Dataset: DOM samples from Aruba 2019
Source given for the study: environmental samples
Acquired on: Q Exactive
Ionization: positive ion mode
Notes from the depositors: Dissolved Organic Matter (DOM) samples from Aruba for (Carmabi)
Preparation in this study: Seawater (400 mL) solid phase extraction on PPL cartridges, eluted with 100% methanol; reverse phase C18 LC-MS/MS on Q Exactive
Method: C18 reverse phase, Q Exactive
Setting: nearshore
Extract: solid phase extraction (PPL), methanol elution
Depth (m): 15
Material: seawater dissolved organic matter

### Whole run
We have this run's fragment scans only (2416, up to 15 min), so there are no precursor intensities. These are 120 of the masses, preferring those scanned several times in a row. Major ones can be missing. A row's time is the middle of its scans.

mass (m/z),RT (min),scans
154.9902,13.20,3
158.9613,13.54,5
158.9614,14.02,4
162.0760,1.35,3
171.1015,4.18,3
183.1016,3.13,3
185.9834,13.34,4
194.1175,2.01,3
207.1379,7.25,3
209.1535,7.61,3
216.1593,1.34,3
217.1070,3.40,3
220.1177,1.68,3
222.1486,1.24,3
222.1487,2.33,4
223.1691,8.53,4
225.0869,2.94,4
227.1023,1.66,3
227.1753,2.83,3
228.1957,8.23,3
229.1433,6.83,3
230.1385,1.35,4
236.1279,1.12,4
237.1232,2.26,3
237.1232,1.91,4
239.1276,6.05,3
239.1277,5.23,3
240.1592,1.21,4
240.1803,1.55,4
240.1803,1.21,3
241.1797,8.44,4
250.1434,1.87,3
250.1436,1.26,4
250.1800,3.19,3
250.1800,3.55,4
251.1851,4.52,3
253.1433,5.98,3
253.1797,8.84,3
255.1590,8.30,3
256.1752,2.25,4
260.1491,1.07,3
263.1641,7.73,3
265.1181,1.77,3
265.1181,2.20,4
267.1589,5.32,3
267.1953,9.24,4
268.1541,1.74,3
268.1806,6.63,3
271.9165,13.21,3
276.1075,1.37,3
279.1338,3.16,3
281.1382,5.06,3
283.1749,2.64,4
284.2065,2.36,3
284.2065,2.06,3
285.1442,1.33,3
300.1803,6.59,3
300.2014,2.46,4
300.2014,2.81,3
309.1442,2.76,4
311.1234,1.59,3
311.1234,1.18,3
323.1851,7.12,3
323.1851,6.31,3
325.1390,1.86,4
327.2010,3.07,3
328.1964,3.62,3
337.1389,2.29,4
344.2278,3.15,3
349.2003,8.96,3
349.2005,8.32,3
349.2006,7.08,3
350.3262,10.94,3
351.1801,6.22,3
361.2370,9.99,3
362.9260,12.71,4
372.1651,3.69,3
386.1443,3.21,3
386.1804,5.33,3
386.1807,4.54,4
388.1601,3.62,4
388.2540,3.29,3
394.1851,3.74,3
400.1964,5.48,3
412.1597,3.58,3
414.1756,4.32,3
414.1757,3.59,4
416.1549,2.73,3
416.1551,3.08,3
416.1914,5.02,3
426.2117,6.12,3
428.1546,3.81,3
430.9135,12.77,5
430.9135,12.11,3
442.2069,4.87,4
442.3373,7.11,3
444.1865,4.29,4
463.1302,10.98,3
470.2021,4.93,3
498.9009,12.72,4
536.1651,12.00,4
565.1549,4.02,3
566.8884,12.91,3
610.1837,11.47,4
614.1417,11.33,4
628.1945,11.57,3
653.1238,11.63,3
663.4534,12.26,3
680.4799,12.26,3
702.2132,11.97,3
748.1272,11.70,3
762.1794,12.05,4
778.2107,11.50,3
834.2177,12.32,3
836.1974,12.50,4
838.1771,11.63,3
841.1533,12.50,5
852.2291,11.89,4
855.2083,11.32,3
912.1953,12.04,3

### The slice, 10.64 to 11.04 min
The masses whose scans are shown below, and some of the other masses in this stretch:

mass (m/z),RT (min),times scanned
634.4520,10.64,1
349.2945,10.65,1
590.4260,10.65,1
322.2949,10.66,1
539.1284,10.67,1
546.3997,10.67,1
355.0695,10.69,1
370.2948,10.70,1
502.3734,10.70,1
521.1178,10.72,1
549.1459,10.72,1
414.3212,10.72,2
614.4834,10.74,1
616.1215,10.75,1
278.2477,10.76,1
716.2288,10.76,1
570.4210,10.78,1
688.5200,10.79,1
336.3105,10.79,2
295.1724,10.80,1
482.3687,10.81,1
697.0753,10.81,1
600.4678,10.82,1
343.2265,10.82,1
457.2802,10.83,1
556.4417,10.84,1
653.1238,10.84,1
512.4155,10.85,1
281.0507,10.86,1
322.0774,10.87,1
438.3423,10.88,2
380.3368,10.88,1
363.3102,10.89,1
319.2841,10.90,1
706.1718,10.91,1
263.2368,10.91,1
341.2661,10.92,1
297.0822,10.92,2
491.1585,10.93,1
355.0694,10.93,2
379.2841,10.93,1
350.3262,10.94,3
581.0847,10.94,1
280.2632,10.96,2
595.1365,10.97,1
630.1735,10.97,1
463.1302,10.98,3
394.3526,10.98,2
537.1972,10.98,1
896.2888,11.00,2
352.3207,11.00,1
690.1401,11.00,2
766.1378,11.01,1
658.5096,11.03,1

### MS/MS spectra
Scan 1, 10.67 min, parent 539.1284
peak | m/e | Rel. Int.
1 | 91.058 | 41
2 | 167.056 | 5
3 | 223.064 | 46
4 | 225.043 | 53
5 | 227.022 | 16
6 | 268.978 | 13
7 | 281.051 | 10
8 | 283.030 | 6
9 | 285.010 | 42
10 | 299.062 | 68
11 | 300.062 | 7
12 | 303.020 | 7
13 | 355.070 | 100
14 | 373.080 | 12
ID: Likely siloxane background ion. Confidence 0.95.

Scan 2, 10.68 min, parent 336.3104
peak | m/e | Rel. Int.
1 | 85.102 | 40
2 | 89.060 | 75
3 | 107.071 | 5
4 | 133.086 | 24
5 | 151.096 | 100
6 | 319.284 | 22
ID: Likely Triethylene Glycol Monododecyl Ether, CCCCCCCCCCCCOCCOCCOCCO or a close isomer (C18H38O4, [M+NH4]+). Confidence 0.72. Class: Organooxygen compounds.
Assigned peaks: 85.102: C6H13+ | 107.071: C4H11O3+ | 151.096: C6H15O4+ | 319.284: C18H39O4+ (loss of NH3)

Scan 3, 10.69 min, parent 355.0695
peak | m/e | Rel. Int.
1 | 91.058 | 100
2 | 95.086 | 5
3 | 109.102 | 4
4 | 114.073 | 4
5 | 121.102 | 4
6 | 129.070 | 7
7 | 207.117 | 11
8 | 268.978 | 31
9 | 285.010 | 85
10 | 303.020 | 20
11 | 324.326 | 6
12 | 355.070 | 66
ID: Small ions: 129.070 C10H9+, 95.086 C7H11+. No confident formula. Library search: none.

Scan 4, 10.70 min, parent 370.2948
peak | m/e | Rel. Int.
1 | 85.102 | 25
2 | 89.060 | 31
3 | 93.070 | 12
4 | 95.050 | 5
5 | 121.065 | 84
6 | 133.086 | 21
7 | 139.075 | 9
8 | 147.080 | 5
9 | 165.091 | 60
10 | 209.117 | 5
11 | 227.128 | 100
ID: C21H40NO4+; most likely C21H36O4 as [M+NH4]+. No structure assigned. Confidence 0.99. Class: Phenol ethers.
Ranked candidates for C21H36O4 [M+NH4]+: 0.29 CCCCCCC(C)(C)c1ccc(OCCOCCOCCO)cc1 | 0.71 other
Assigned peaks: 85.102: C6H13+ | 93.070: C7H9+ | 95.050: C6H7O+ | 121.065: C8H9O+ | 139.075: C8H11O2+ | 147.080: C10H11O+ | 165.091: C10H13O2+ | 227.128: C12H19O4+

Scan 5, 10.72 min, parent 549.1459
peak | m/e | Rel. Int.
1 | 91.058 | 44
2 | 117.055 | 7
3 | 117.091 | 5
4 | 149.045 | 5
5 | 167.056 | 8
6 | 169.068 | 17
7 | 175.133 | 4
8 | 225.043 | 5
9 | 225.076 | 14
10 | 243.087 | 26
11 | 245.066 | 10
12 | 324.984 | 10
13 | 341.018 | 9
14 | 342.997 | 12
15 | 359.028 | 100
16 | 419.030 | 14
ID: Likely siloxane background ion. Confidence 0.95.

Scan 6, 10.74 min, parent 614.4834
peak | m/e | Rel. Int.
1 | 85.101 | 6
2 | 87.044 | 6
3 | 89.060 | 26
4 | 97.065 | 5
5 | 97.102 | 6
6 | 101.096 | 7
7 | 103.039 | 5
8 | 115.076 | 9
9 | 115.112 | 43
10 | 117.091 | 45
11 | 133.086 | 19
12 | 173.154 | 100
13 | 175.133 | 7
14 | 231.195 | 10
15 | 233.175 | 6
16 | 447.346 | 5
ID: C31H68NO10+; most likely C31H64O10 as [M+NH4]+. No structure assigned. Confidence 0.96. Class: Organooxygen compounds.
Ranked candidates for C31H64O10 [M+NH4]+: 0.43 CCCCOCC(C)OCC(C)OCC(C)OCC(C)OCC(C)OCC(C)OCC(C)OCC(C)OCC(C)O | 0.14 CCCCOC(C)COC(C)COC(C)COC(C)COC(C)COC(C)COC(C)COC(C)COC(C)CO | 0.43 other
Assigned peaks: 85.101: C6H13+ | 87.044: C4H7O2+ | 89.060: C4H9O2+ | 97.065: C6H9O+ | 97.102: C7H13+ | 101.096: C6H13O+ | 103.039: C4H7O3+ | 115.076: C6H11O2+ | 115.112: C7H15O+ | 117.091: C6H13O2+ | 133.086: C6H13O3+ | 173.154: C10H21O2+ | 175.133: C9H19O3+ | 231.195: C13H27O3+ | 233.175: C12H25O4+

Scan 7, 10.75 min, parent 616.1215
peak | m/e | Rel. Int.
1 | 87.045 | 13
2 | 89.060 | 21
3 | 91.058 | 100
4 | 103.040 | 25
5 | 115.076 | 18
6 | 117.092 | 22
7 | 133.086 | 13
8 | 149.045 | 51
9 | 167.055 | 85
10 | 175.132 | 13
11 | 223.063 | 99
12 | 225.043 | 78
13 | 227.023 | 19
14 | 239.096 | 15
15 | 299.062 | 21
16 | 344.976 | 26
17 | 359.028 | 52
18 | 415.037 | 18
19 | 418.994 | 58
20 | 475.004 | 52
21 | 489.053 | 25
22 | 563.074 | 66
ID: Likely siloxane background ion. Confidence 0.95.

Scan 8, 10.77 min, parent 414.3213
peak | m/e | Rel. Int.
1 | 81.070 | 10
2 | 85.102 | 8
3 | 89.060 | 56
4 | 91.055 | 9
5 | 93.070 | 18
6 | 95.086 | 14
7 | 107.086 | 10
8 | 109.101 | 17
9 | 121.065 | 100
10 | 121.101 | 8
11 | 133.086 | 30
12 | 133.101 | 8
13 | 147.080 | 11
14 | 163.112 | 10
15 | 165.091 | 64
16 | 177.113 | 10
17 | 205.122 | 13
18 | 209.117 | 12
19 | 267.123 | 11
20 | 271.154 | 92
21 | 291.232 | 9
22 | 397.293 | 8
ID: C23H44NO5+; most likely C23H40O5 as [M+NH4]+. No structure assigned. Confidence 0.96.
Assigned peaks: 81.070: C6H9+ | 85.102: C6H13+ | 91.055: C7H7+ | 93.070: C7H9+ | 95.086: C7H11+ | 107.086: C8H11+ | 109.101: C8H13+ | 121.065: C8H9O+ | 121.101: C9H13+ | 133.101: C10H13+ | 147.080: C10H11O+ | 163.112: C11H15O+ | 165.091: C10H13O2+ | 205.122: C13H17O2+ | 209.117: C12H17O3+ | 271.154: C14H23O5+

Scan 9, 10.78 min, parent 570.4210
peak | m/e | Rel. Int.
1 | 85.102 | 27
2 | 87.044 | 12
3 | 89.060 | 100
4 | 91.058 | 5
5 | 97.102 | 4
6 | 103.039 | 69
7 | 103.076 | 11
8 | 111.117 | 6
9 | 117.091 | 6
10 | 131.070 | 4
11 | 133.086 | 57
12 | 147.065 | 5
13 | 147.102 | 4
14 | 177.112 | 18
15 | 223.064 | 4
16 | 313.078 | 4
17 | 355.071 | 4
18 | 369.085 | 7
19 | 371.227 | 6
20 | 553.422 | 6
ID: [M+NH4]+ of C28H56O10; a weak lead is CCCCCCCCCCCCOCCOCCOCCOCCOCCOCCOCCOCC(=O)O or something close to it. Confidence 0.52. Class: Carboxylic acids and derivatives.
Assigned peaks: 85.102: C6H13+ | 87.044: C4H7O2+ | 89.060: C4H9O2+ | 97.102: C7H13+ | 103.039: C4H7O3+ | 103.076: C5H11O2+ | 111.117: C8H15+ | 117.091: C6H13O2+ | 131.070: C6H11O3+ | 133.086: C6H13O3+ | 147.065: C6H11O4+ | 147.102: C7H15O3+ | 177.112: C8H17O4+

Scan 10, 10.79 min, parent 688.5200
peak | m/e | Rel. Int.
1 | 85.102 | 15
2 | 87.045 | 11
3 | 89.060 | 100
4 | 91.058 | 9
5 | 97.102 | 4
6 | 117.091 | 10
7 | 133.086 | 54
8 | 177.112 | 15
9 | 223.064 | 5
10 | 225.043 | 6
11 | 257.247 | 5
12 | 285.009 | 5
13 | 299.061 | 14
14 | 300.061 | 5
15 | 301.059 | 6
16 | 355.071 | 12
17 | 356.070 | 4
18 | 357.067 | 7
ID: C34H74NO12+; most likely C34H70O12 as [M+NH4]+. No structure assigned. Confidence 0.94. Class: Organooxygen compounds.
Ranked candidates for C34H70O12 [M+NH4]+: 0.46 CCCCCCCCCCCCOCCOCCOCCOCCOCCOCCOCCOCCOCCOCCOCCO | 0.06 CCCCCCCCCCOCC(C)OCC(C)OCCOCCOCCOCCOCCOCCOCCOCCOCCO (in silico) | 0.48 other
Assigned peaks: 85.102: C6H13+ | 87.045: C4H7O2+ | 89.060: C4H9O2+ | 97.102: C7H13+ | 117.091: C6H13O2+ | 133.086: C6H13O3+ | 177.112: C8H17O4+

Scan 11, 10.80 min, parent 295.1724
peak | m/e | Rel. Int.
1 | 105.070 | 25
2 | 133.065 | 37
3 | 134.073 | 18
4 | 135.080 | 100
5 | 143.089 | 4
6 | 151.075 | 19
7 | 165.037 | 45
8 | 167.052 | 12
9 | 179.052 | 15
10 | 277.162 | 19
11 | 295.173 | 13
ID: Best ion formula, uncertain: C17H27O2S+. Confidence 0.79.
Assigned peaks: 105.070: C8H9+ | 133.065: C9H9O+ | 134.073: C9H10O+• | 135.080: C9H11O+ | 143.089: C8H15S+ | 151.075: C9H11O2+ | 165.037: C9H9OS+ | 167.052: C9H11OS+ | 179.052: C10H11OS+ | 277.162: C17H25OS+ (loss of H2O) | 295.173: C17H27O2S+ (precursor)

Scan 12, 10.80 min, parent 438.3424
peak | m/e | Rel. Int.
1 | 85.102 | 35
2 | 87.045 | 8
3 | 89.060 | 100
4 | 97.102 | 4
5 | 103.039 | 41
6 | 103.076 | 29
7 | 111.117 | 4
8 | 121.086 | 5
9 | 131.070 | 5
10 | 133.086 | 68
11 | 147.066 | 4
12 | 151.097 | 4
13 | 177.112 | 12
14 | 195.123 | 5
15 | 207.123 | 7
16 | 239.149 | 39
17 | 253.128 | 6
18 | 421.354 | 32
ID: C22H48NO7+; most likely C22H44O7 as [M+NH4]+. No structure assigned. Confidence 0.93.
Assigned peaks: 85.102: C6H13+ | 87.045: C4H7O2+ | 89.060: C4H9O2+ | 97.102: C7H13+ | 103.039: C4H7O3+ | 103.076: C5H11O2+ | 111.117: C8H15+ | 121.086: C5H13O3+ | 131.070: C6H11O3+ | 133.086: C6H13O3+ | 147.066: C6H11O4+ | 151.097: C6H15O4+ | 177.112: C8H17O4+ | 195.123: C8H19O5+ | 207.123: C9H19O5+ | 239.149: C10H23O6+ | 253.128: C10H21O7+

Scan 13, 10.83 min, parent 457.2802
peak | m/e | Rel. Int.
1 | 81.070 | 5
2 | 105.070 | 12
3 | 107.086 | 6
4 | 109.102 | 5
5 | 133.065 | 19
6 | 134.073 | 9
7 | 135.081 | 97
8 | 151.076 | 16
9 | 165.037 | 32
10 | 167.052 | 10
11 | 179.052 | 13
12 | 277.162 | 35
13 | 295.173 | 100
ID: C25H45O3S2+; most likely C25H44O3S2 as [M+H]+. No structure assigned. Confidence 0.81.
Assigned peaks: 81.070: C6H9+ | 105.070: C8H9+ | 107.086: C8H11+ | 109.102: C8H13+ | 133.065: C9H9O+ | 135.081: C9H11O+ | 151.076: C9H11O2+ | 165.037: C9H9OS+ | 167.052: C9H11OS+ | 179.052: C10H11OS+ | 277.162: C17H25OS+ | 295.173: C17H27O2S+

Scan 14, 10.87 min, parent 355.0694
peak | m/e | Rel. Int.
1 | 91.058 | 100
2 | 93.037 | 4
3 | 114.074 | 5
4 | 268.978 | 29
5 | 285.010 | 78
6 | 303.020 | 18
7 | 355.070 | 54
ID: Likely siloxane background ion. Confidence 0.95.

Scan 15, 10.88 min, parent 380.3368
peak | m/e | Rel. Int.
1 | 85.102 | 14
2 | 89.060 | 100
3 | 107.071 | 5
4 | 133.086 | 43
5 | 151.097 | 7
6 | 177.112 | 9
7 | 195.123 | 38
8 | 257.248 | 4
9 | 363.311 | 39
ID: Likely 3,6,9,12-Tetraoxatetracosan-1-ol, CCCCCCCCCCCCOCCOCCOCCOCCO or a close isomer (C20H42O5, [M+NH4]+). Confidence 0.83. Class: Organooxygen compounds.
Assigned peaks: 85.102: C6H13+ | 107.071: C4H11O3+ | 151.097: C6H15O4+ | 195.123: C8H19O5+ | 363.311: C20H43O5+ (loss of NH3)

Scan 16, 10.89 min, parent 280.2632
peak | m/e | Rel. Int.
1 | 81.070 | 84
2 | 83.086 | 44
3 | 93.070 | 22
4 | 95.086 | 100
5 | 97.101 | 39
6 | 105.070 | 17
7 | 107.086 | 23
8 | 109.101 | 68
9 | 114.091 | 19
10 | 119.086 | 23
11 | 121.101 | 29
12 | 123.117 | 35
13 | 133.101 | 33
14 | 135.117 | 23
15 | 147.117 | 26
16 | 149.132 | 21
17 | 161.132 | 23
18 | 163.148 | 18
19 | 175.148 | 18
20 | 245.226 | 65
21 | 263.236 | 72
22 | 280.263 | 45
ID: Probably FA 18:2 amide, C18H33NO, as [M+H]+. Confidence 0.79.
Assigned peaks: 81.070: C6H9+ | 83.086: C6H11+ | 93.070: C7H9+ | 95.086: C7H11+ | 97.101: C7H13+ | 105.070: C8H9+ | 107.086: C8H11+ | 109.101: C8H13+ | 114.091: C6H12NO+ | 119.086: C9H11+ | 121.101: C9H13+ | 123.117: C9H15+ | 133.101: C10H13+ | 135.117: C10H15+ | 147.117: C11H15+ | 149.132: C11H17+ | 163.148: C12H19+ | 245.226: C18H29+ (loss of H2O + NH3) | 263.236: C18H31O+ (loss of NH3) | 280.263: C18H34NO+ (precursor)

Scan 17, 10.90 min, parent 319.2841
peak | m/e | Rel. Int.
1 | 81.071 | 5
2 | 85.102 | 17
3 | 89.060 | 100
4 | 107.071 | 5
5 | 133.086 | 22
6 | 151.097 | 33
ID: Formula C18H38O4, ion [M+H]+. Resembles Triethylene Glycol Monododecyl Ether (CCCCCCCCCCCCOCCOCCOCCO) but not peak for peak; possibly an isomer. The spectrum does not place double bonds or branches.
Assigned peaks: 85.102: C6H13+ | 107.071: C4H11O3+ | 151.097: C6H15O4+

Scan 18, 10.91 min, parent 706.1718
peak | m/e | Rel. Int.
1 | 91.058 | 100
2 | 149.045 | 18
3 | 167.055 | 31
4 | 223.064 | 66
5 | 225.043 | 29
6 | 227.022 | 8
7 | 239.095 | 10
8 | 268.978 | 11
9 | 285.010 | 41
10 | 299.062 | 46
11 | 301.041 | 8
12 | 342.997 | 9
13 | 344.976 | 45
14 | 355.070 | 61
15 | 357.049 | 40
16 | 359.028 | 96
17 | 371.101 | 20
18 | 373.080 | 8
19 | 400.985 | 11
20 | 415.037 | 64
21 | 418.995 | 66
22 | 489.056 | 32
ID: Likely siloxane background ion. Confidence 0.95.

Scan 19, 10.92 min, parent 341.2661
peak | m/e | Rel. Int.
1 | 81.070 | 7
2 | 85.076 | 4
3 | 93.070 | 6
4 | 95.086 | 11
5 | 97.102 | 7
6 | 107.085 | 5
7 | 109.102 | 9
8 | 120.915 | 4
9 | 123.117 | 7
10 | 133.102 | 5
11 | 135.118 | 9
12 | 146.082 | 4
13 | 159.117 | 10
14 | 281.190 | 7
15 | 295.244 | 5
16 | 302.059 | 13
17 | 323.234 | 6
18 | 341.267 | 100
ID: Comes out with scan 17, and together they fit one molecule, C18H38O4, as [M+H]+ there and [M+Na]+ here. That would make the ion C18H38NaO4+.
Assigned peaks: 81.070: C6H9+ | 93.070: C7H9+ | 95.086: C7H11+ | 97.102: C7H13+ | 107.085: C8H11+ | 109.102: C8H13+ | 123.117: C9H15+ | 133.102: C10H13+ | 135.118: C10H15+ | 341.267: C18H38NaO4+ (precursor)

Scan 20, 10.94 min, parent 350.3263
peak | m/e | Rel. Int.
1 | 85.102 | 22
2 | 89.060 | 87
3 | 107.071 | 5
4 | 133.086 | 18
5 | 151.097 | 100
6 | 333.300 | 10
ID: [M+NH4]+ of C19H40O4; a weak lead is 2-[2-(2-tridecoxyethoxy)ethoxy]ethanol, CCCCCCCCCCCCCOCCOCCOCCO or something close to it. Confidence 0.57. Class: Organooxygen compounds.
Assigned peaks: 85.102: C6H13+ | 107.071: C4H11O3+ | 151.097: C6H15O4+ | 333.300: C19H41O4+ (loss of NH3)

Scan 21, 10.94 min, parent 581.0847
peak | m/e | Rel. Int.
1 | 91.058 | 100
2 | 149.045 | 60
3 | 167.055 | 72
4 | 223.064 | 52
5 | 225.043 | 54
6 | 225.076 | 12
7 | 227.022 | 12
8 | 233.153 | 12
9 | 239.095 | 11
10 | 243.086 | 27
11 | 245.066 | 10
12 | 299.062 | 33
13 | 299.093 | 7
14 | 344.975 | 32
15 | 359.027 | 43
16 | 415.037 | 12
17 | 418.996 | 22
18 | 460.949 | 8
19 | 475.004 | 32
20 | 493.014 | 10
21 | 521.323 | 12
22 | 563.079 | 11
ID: Likely siloxane background ion. Confidence 0.95.

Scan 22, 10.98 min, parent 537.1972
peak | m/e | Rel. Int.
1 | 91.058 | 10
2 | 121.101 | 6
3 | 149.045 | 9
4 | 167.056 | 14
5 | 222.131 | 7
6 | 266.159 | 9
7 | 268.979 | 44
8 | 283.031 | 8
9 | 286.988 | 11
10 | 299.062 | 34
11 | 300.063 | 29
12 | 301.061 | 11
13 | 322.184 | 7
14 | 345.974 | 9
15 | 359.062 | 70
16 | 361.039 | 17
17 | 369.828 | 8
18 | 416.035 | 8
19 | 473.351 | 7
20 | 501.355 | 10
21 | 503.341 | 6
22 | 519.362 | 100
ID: Small ions: 149.045 C5H9O5+, 121.101 C9H13+. No confident formula. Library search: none.

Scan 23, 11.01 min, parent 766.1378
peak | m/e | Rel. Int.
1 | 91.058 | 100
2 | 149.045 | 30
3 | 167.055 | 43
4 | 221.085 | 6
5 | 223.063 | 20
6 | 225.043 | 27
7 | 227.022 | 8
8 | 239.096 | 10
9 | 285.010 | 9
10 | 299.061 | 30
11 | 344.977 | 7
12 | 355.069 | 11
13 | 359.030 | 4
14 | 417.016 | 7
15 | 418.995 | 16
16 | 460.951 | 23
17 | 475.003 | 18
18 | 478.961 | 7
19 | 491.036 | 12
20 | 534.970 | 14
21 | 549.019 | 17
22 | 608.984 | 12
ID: Likely siloxane background ion. Confidence 0.95.

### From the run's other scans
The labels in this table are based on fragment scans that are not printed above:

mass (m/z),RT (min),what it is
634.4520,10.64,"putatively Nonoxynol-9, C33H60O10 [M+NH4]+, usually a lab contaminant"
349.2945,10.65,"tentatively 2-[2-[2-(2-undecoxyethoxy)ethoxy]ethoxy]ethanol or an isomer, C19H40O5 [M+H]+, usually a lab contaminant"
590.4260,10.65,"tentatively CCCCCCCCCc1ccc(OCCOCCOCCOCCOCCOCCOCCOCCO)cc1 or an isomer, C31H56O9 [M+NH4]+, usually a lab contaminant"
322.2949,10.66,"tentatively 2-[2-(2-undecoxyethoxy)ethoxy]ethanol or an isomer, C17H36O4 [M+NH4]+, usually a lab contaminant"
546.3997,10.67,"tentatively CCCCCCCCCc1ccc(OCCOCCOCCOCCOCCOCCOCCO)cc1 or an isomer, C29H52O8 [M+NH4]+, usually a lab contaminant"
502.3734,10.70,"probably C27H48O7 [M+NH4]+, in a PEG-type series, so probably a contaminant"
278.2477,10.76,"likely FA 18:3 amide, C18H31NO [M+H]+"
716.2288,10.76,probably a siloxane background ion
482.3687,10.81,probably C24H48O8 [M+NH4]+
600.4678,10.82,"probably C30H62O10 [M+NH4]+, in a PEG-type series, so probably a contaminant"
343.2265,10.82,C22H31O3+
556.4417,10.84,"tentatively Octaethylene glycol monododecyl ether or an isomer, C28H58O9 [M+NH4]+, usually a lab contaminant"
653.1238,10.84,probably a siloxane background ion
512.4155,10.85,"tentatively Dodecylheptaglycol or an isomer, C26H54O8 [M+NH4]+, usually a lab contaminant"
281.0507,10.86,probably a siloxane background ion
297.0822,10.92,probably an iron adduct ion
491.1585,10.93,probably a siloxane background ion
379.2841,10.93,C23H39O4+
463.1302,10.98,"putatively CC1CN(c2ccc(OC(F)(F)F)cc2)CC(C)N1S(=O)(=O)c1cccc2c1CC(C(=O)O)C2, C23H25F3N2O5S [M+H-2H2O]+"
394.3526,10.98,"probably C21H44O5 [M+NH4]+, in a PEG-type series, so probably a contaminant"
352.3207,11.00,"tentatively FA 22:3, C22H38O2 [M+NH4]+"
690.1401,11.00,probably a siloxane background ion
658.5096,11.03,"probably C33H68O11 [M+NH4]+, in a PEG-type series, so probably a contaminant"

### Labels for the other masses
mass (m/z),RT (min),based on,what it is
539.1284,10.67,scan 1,probably a siloxane background ion
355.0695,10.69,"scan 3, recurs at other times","unlabelled (perhaps background, or a peak's tail)"
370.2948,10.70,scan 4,"probably C21H36O4 [M+NH4]+, in a PEG-type series, so probably a contaminant"
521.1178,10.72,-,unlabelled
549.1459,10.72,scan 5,probably a siloxane background ion
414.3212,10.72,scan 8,"probably C23H40O5 [M+NH4]+, in a PEG-type series, so probably a contaminant"
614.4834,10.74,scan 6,"probably C31H64O10 [M+NH4]+, in a PEG-type series, so probably a contaminant"
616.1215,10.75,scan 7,probably a siloxane background ion
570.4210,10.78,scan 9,"tentatively CCCCCCCCCCCCOCCOCCOCCOCCOCCOCCOCCOCC(=O)O or an isomer, C28H56O10 [M+NH4]+, usually a lab contaminant"
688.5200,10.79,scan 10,"probably C34H70O12 [M+NH4]+, in a PEG-type series, so probably a contaminant"
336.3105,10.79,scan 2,"likely Triethylene Glycol Monododecyl Ether or an isomer, C18H38O4 [M+NH4]+, usually a lab contaminant"
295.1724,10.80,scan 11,tentatively C17H27O2S+
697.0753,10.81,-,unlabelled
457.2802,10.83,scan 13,probably C25H44O3S2 [M+H]+
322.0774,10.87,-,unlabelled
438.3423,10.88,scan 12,probably C22H44O7 [M+NH4]+
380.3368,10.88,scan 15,"likely 3,6,9,12-Tetraoxatetracosan-1-ol or an isomer, C20H42O5 [M+NH4]+, usually a lab contaminant"
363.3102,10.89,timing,"probably [M+H]+ of the molecule that gives 380.3368 (likely 3,6,9,12-Tetraoxatetracosan-1-ol or an isomer), usually a lab contaminant"
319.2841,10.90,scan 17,"tentatively Triethylene Glycol Monododecyl Ether or an isomer, C18H38O4 [M+H]+, usually a lab contaminant"
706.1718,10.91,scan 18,probably a siloxane background ion
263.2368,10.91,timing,probably [M+H-NH3]+ of the molecule that gives 280.2632 (likely FA 18:2 amide)
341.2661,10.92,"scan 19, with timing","probably [M+Na]+ of the molecule that gives 319.2841 (tentatively Triethylene Glycol Monododecyl Ether or an isomer), usually a lab contaminant"
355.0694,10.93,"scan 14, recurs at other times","probably a siloxane background ion (perhaps background, or a peak's tail)"
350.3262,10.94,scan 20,"tentatively 2-[2-(2-tridecoxyethoxy)ethoxy]ethanol or an isomer, C19H40O4 [M+NH4]+, usually a lab contaminant"
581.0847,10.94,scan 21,probably a siloxane background ion
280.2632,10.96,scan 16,"likely FA 18:2 amide, C18H33NO [M+H]+"
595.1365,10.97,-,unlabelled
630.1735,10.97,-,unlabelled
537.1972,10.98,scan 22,unlabelled
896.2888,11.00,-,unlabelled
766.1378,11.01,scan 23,probably a siloxane background ion

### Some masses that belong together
- At 10.88 min, 2 masses probably come from one molecule, likely 3,6,9,12-Tetraoxatetracosan-1-ol or an isomer (C20H42O5), usually a lab contaminant: 380.3368 [M+NH4]+ and 363.3102 [M+H]+.
- At 10.90 min, 2 masses probably come from one molecule, tentatively Triethylene Glycol Monododecyl Ether or an isomer (C18H38O4), usually a lab contaminant: 319.2841 [M+H]+ and 341.2661 [M+Na]+.
- At 10.96 min, 2 masses probably come from one molecule, likely FA 18:2 amide (C18H33NO): 280.2632 [M+H]+ and 263.2368 [M+H-NH3]+.